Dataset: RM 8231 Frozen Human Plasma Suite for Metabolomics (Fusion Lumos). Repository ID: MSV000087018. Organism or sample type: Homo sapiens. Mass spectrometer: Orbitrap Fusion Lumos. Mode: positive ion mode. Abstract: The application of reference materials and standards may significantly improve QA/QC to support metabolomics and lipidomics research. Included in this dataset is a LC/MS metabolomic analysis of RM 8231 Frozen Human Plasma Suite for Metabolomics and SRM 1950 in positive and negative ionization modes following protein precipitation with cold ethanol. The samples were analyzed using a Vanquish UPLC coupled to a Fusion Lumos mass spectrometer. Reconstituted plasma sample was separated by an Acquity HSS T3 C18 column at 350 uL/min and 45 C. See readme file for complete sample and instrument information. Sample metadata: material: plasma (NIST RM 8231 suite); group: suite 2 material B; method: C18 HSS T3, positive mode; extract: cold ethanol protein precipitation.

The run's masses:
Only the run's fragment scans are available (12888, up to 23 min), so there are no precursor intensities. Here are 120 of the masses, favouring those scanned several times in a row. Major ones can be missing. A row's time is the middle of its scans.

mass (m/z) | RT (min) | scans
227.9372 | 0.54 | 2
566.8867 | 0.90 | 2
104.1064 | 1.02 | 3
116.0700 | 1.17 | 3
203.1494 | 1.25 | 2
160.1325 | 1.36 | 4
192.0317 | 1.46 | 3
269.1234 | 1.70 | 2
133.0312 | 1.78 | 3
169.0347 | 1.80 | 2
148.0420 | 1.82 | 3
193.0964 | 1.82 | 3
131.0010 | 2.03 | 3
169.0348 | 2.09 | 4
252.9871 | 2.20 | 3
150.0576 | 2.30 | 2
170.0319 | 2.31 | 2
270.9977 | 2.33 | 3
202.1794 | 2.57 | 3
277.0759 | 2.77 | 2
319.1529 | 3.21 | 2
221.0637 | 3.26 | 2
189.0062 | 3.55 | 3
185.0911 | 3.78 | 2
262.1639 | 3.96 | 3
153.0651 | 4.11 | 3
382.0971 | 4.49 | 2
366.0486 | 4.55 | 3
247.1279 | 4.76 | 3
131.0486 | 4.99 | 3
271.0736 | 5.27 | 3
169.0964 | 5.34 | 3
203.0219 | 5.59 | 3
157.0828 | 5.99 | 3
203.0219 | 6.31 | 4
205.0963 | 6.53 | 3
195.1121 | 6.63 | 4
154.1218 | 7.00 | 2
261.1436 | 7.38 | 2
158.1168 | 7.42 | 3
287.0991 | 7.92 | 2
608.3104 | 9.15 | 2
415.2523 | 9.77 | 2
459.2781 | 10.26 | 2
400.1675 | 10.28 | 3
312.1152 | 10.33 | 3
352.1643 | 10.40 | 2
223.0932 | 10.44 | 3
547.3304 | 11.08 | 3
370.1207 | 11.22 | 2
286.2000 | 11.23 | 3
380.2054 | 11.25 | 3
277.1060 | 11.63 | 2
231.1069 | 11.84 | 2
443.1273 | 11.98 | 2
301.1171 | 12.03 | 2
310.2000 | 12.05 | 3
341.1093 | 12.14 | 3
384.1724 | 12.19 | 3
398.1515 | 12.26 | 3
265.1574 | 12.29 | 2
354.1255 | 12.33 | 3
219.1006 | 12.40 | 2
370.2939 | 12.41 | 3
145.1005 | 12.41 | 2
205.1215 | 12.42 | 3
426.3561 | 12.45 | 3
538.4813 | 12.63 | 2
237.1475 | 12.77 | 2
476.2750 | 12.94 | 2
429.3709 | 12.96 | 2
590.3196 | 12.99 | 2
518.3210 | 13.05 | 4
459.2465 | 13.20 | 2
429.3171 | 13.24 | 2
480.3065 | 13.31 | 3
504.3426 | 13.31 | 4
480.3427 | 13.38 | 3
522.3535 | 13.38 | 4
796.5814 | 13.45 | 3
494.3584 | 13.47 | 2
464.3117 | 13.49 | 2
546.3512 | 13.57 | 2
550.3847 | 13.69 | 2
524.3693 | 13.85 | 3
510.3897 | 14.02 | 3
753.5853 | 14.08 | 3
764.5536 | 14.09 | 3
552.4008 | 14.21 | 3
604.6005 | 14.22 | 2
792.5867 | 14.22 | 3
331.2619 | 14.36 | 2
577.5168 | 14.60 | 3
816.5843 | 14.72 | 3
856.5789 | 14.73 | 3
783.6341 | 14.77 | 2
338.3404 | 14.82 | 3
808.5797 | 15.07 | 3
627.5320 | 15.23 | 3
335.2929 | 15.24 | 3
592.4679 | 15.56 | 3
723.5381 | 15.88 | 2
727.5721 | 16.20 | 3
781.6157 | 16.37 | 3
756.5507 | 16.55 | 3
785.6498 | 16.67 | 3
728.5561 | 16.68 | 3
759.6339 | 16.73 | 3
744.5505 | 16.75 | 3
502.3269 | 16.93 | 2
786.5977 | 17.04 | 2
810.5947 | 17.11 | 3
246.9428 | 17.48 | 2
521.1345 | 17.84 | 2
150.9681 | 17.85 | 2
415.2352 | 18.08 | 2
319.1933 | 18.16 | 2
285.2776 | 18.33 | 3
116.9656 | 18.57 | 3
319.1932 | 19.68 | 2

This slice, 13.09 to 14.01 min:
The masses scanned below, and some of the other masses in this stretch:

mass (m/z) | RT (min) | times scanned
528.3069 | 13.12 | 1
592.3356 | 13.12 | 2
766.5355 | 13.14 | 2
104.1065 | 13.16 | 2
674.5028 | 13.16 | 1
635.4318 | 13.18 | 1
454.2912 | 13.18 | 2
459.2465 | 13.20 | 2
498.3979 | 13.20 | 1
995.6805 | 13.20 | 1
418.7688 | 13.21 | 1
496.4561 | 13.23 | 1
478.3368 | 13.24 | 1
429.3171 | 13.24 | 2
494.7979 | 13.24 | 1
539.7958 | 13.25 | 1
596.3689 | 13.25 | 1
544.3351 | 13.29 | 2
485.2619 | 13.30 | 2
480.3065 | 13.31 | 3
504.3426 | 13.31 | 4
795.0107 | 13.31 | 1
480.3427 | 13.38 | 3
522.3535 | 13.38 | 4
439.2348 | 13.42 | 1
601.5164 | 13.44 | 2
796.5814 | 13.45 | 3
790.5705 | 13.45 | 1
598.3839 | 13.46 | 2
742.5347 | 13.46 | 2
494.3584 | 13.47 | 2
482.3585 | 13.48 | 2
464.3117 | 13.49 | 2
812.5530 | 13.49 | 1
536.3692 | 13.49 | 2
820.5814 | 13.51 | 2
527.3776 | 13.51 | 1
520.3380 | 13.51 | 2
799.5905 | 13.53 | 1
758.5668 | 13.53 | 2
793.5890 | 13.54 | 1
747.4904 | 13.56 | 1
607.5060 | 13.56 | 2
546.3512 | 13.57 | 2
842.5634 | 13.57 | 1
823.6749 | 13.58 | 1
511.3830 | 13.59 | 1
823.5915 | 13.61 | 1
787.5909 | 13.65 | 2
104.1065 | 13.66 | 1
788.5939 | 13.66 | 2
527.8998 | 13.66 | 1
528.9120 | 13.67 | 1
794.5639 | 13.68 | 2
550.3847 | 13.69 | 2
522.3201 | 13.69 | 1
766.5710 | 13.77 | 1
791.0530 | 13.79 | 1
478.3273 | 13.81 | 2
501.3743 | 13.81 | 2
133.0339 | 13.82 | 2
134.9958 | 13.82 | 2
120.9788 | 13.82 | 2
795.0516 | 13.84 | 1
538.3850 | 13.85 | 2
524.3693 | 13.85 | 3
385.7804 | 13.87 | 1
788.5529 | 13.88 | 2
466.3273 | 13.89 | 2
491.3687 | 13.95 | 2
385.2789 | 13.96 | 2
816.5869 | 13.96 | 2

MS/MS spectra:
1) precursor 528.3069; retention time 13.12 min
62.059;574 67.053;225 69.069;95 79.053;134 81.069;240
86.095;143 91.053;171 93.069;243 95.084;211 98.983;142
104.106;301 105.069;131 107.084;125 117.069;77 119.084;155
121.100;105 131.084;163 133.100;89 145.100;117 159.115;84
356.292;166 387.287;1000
Lipid: LPE 22:5 (C27H46NO7P, [M+H]+).
Peaks: 62.059 = C2H8NO+; 67.053 = C5H7+; 69.069 = C5H9+; 79.053 = C6H7+; 81.069 = C6H9+; 91.053 = C7H7+; 93.069 = C7H9+; 95.084 = C7H11+; 98.983 = H4O4P+; 105.069 = C8H9+; 107.084 = C8H11+; 117.069 = C9H9+; 119.084 = C9H11+; 121.100 = C9H13+; 131.084 = C10H11+; 133.100 = C10H13+; 145.100 = C11H13+; 159.115 = C12H15+; 356.292 = C24H38NO+ (C3H9O6P lost); 387.287 = C25H39O3+ (C2H8NO4P lost)

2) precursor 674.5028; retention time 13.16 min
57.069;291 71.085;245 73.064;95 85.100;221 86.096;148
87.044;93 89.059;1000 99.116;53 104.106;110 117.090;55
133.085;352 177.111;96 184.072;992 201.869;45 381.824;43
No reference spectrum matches. Formula: undetermined. Low-mass fragments fit 133.085 C6H13O3+, 117.090 C6H13O2+, 104.106 C5H14NO+, 99.116 C7H15+, 89.059 C4H9O2+, 87.044 C4H7O2+, 86.096 C5H12N+, 85.100 C6H13+, 73.064 C4H9O+, 71.085 C5H11+, 57.069 C4H9+. Possible markers: 133.085 (polyethylene glycol unit), 89.059 (polyethylene glycol unit).

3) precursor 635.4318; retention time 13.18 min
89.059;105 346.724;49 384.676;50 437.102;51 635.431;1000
The ion is C31H64NaO11+. This ion alone may not settle the call.

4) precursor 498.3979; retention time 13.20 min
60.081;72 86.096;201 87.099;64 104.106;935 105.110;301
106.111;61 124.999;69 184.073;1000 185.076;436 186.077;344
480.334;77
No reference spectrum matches. Formula: undetermined. Low-mass fragments fit 104.106 C5H14NO+, 86.096 C5H12N+, 60.081 C3H10N+. Possible markers: 104.106 (choline).

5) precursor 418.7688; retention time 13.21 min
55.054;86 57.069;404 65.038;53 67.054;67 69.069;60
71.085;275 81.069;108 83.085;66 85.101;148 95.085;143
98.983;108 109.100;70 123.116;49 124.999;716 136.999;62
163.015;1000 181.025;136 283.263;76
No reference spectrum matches. Formula: undetermined. Low-mass fragments fit 109.100 C8H13+, 95.085 C7H11+, 85.101 C6H13+, 83.085 C6H11+, 81.069 C6H9+, 71.085 C5H11+, 69.069 C5H9+, 67.054 C5H7+, 65.038 C5H5+, 57.069 C4H9+, 55.054 C4H7+.

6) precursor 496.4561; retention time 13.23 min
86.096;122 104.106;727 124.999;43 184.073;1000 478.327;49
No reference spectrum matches. Formula: undetermined. Low-mass fragments fit 104.106 C5H14NO+, 86.096 C5H12N+. Possible markers: 104.106 (choline).

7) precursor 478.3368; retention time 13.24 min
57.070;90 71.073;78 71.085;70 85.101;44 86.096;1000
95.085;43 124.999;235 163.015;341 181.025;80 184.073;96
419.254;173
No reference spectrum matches. Formula: undetermined. Low-mass fragments fit 86.096 C5H12N+, 71.085 C5H11+, 57.070 C4H9+.

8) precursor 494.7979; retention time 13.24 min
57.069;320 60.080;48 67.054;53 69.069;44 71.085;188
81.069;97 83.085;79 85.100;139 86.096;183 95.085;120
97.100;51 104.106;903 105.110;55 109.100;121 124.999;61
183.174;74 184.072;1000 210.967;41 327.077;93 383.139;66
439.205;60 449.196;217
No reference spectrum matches. Formula: undetermined. Low-mass fragments fit 109.100 C8H13+, 104.106 C5H14NO+, 97.100 C7H13+, 95.085 C7H11+, 86.096 C5H12N+, 85.100 C6H13+, 83.085 C6H11+, 81.069 C6H9+, 71.085 C5H11+, 67.054 C5H7+, 57.069 C4H9+. Possible markers: 104.106 (choline).

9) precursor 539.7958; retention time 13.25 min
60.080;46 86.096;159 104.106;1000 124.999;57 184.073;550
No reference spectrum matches. Formula: undetermined. Low-mass fragments fit 104.106 C5H14NO+, 86.096 C5H12N+. Possible markers: 104.106 (choline).

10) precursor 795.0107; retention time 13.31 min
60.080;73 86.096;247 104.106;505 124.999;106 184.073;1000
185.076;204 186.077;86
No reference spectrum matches. Formula: undetermined. Low-mass fragments fit 104.106 C5H14NO+, 86.096 C5H12N+, 60.080 C3H10N+. Possible markers: 104.106 (choline).

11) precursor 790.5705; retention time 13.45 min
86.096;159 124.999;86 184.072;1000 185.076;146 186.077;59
Level 3: PC O-38:7 | C46H80NO7P | [M+H]+. Sum composition; the individual chains are not resolved.
Peaks: 86.096 = C5H12N+; 124.999 = C2H6O4P+; 184.072 = C5H15NO4P+

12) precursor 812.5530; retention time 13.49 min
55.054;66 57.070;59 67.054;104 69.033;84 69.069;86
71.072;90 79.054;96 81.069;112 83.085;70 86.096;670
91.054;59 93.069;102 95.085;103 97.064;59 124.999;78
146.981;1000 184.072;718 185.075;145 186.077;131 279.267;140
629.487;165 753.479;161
Comes out with scan 11, and together they fit one molecule, C46H80NO7P, as [M+H]+ there and [M+Na]+ here. Likely the lipid PC O-38:7 (C46H80NO7P, [M+Na]+). (p = 0.86).
Peaks: 55.054 = C4H7+; 57.070 = C4H9+; 67.054 = C5H7+; 69.033 = C4H5O+; 69.069 = C5H9+; 79.054 = C6H7+; 81.069 = C6H9+; 83.085 = C6H11+; 86.096 = C5H12N+; 91.054 = C7H7+; 93.069 = C7H9+; 95.085 = C7H11+; 97.064 = C6H9O+; 146.981 = C2H5NaO4P+; 279.267 = C19H35O+; 753.479 = C43H71NaO7P+ (C3H9N lost)

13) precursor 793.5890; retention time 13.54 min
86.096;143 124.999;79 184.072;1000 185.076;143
Tentatively the lipid PC O-38:6 (C46H82NO7P, [M+H]+). The selected precursor is its M+1 isotope peak. (p = 0.59)

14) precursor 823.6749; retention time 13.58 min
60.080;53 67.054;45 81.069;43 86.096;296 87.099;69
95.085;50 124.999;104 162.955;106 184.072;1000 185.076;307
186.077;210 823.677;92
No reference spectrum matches. Formula: undetermined. Low-mass fragments fit 86.096 C5H12N+, 60.080 C3H10N+.

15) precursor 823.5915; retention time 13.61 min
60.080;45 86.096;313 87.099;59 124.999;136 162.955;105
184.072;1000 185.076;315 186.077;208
Likely the lipid PC 38:6 (C46H80NO8P, [M+NH4]+). (p = 0.82).
Peaks: 60.080 = C3H10N+; 86.096 = C5H12N+; 124.999 = C2H6O4P+; 184.072 = C5H15NO4P+

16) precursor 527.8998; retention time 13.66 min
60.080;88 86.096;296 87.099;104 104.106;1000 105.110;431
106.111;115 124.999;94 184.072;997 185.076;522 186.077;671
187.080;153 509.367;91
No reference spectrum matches. Formula: undetermined. Low-mass fragments fit 104.106 C5H14NO+, 86.096 C5H12N+, 60.080 C3H10N+. Possible markers: 104.106 (choline).

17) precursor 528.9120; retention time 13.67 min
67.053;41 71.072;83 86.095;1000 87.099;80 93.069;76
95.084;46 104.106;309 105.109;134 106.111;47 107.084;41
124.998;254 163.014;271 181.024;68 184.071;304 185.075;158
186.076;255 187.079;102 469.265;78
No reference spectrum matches. Formula: undetermined. Low-mass fragments fit 104.106 C5H14NO+, 93.069 C7H9+, 86.095 C5H12N+. Possible markers: 104.106 (choline).

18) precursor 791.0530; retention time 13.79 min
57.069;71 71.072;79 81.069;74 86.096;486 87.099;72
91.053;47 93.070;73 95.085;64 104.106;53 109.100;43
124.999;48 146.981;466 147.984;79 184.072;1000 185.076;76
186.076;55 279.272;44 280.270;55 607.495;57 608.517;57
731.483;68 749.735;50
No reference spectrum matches. Formula: undetermined. Low-mass fragments fit 104.106 C5H14NO+, 95.085 C7H11+, 93.070 C7H9+, 86.096 C5H12N+, 81.069 C6H9+, 57.069 C4H9+.

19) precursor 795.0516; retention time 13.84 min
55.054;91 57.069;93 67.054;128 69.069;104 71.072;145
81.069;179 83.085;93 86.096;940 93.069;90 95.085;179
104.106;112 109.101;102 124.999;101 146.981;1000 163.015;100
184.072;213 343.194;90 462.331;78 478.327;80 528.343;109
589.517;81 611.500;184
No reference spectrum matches. Formula: undetermined. Low-mass fragments fit 109.101 C8H13+, 104.106 C5H14NO+, 95.085 C7H11+, 93.069 C7H9+, 86.096 C5H12N+, 83.085 C6H11+, 81.069 C6H9+, 69.069 C5H9+, 67.054 C5H7+, 57.069 C4H9+, 55.054 C4H7+.

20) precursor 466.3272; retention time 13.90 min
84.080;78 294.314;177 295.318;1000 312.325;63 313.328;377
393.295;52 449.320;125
Best ion formula, uncertain: C23H49NO6P+. Much of the strong signal is not assigned to this ion.

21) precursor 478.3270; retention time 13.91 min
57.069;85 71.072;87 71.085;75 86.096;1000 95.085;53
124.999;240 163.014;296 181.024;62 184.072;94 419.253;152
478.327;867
Tentatively the lipid LPC 16:0 (C24H50NO7P, [M+H-H2O]+). (p = 0.56).
Peaks: 57.069 = C4H9+; 71.085 = C5H11+; 86.096 = C5H12N+; 95.085 = C7H11+; 124.999 = C2H6O4P+; 163.014 = C5H8O4P+; 181.024 = C5H10O5P+; 184.072 = C5H15NO4P+; 419.253 = C21H40O6P+ (C3H9N lost); 478.327 = C24H49NO6P+ precursor

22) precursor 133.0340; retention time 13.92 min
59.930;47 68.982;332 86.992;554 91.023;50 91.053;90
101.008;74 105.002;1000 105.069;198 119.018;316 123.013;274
Probably not a sample metabolite as such: magnesium adduct ion, MgC3H9O4+. (p = 0.97)

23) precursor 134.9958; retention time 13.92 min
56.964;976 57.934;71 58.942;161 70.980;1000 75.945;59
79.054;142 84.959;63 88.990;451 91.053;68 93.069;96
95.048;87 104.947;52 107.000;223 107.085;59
Probably not a sample metabolite as such: calcium adduct ion, CaC2H7O4+. (p = 0.93)

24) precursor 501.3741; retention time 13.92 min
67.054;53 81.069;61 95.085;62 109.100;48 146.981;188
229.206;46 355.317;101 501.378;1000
Likely siloxane background ion. A better scan would help confirm this. (p = 0.93)

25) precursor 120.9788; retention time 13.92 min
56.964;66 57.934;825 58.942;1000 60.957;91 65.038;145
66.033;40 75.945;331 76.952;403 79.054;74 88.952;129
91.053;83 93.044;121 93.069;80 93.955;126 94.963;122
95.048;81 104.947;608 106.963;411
Likely inorganic or metal-containing ion. (p = 0.80)

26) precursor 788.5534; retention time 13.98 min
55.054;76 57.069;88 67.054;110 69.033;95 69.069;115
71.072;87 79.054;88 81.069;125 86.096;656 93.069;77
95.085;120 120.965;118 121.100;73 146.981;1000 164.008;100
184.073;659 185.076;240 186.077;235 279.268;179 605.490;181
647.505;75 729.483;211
C44H80NNaO7P+; most likely C44H80NO7P as [M+Na]+. No structure assigned. (p = 0.91). Class: Glycerophospholipids.
Peaks: 55.054 = C4H7+; 57.069 = C4H9+; 67.054 = C5H7+; 69.033 = C4H5O+; 69.069 = C5H9+; 79.054 = C6H7+; 81.069 = C6H9+; 86.096 = C5H12N+; 93.069 = C7H9+; 95.085 = C7H11+; 121.100 = C9H13+; 146.981 = C2H5NaO4P+; 164.008 = C2H8NNaO4P+; 605.490 = C41H65O3+

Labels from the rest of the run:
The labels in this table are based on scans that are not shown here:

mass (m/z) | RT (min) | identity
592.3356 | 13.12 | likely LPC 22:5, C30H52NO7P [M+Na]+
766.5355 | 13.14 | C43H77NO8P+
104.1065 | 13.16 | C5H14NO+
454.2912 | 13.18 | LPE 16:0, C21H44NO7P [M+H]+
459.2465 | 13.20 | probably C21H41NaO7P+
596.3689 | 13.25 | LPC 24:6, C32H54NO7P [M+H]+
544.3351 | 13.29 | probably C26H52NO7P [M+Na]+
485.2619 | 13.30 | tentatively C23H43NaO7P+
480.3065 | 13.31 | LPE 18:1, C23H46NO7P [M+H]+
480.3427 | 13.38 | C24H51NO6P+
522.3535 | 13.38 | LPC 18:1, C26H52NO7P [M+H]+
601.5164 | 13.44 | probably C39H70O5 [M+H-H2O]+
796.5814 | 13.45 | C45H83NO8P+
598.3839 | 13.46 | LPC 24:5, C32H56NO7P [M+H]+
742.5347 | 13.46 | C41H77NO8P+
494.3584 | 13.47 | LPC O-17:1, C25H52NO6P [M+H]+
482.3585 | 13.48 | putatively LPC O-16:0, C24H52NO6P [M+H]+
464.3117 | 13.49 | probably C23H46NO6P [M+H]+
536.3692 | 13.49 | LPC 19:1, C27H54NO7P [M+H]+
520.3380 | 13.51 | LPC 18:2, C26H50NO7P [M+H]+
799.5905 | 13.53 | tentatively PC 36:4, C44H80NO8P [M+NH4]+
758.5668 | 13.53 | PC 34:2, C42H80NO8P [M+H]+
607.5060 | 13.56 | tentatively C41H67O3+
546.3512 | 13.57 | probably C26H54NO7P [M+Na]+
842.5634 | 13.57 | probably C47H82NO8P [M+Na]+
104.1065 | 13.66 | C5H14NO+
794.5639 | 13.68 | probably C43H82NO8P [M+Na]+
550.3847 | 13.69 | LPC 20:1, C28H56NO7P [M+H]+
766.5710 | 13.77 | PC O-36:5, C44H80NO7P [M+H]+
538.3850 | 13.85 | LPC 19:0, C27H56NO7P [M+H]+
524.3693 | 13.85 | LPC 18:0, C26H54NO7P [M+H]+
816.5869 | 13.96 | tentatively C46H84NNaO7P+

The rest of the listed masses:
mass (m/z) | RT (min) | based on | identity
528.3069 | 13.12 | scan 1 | LPE 22:5, C27H46NO7P [M+H]+
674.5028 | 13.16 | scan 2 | unknown
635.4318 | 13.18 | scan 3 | probably C31H64NaO11+
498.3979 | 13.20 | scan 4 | unknown
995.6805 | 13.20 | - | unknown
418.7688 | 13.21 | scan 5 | unknown
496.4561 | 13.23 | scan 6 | unknown
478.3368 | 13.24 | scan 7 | unknown
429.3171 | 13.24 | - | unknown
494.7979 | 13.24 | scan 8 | unknown
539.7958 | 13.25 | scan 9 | unknown
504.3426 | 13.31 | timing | probably [M+H-H2O]+ of the molecule that gives 522.3535 (LPC 18:1)
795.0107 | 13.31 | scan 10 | unknown
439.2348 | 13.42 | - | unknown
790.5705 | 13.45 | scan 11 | PC O-38:7, C46H80NO7P [M+H]+
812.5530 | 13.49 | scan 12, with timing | probably [M+Na]+ of the molecule that gives 790.5705 (PC O-38:7)
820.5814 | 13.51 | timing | probably [M+H]+ of the molecule that gives 842.5634 (C47H82NO8P)
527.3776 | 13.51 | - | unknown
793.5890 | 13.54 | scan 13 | perhaps an isotope peak of C46H83NO7P+
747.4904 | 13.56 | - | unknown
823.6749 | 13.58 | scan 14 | unknown
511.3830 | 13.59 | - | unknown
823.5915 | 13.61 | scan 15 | likely PC 38:6, C46H80NO8P [M+NH4]+
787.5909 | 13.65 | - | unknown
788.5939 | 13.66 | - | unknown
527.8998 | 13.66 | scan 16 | unknown
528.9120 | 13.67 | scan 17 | unknown
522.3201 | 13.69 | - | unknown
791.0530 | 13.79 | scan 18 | unknown
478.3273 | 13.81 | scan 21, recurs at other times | tentatively LPC 16:0, C24H50NO7P [M+H-H2O]+ (perhaps background, or a peak's tail)
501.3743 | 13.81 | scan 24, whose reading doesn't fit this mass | unknown
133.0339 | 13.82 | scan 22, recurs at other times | probably a magnesium adduct ion (perhaps background, or a peak's tail)
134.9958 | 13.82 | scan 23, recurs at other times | probably a calcium adduct ion (perhaps background, or a peak's tail)
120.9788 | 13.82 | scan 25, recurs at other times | probably an inorganic or metal-containing ion (perhaps background, or a peak's tail)
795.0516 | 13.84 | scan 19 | unknown
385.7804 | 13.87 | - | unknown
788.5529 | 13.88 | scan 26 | probably C44H80NO7P [M+Na]+
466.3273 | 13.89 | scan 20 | tentatively C23H49NO6P+ (the spectrum may be mixed)
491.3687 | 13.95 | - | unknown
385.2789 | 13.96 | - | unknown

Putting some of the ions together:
- At 13.38 min, 2 masses probably come from one molecule, LPC 18:1 (C26H52NO7P): 522.3535 [M+H]+ and 504.3426 [M+H-H2O]+.
- At 13.45 min, 2 masses probably come from one molecule, PC O-38:7 (C46H80NO7P): 790.5705 [M+H]+ and 812.5530 [M+Na]+.
- At 13.57 min, 2 masses probably come from one molecule, C47H82NO8P: 842.5634 [M+Na]+ and 820.5814 [M+H]+.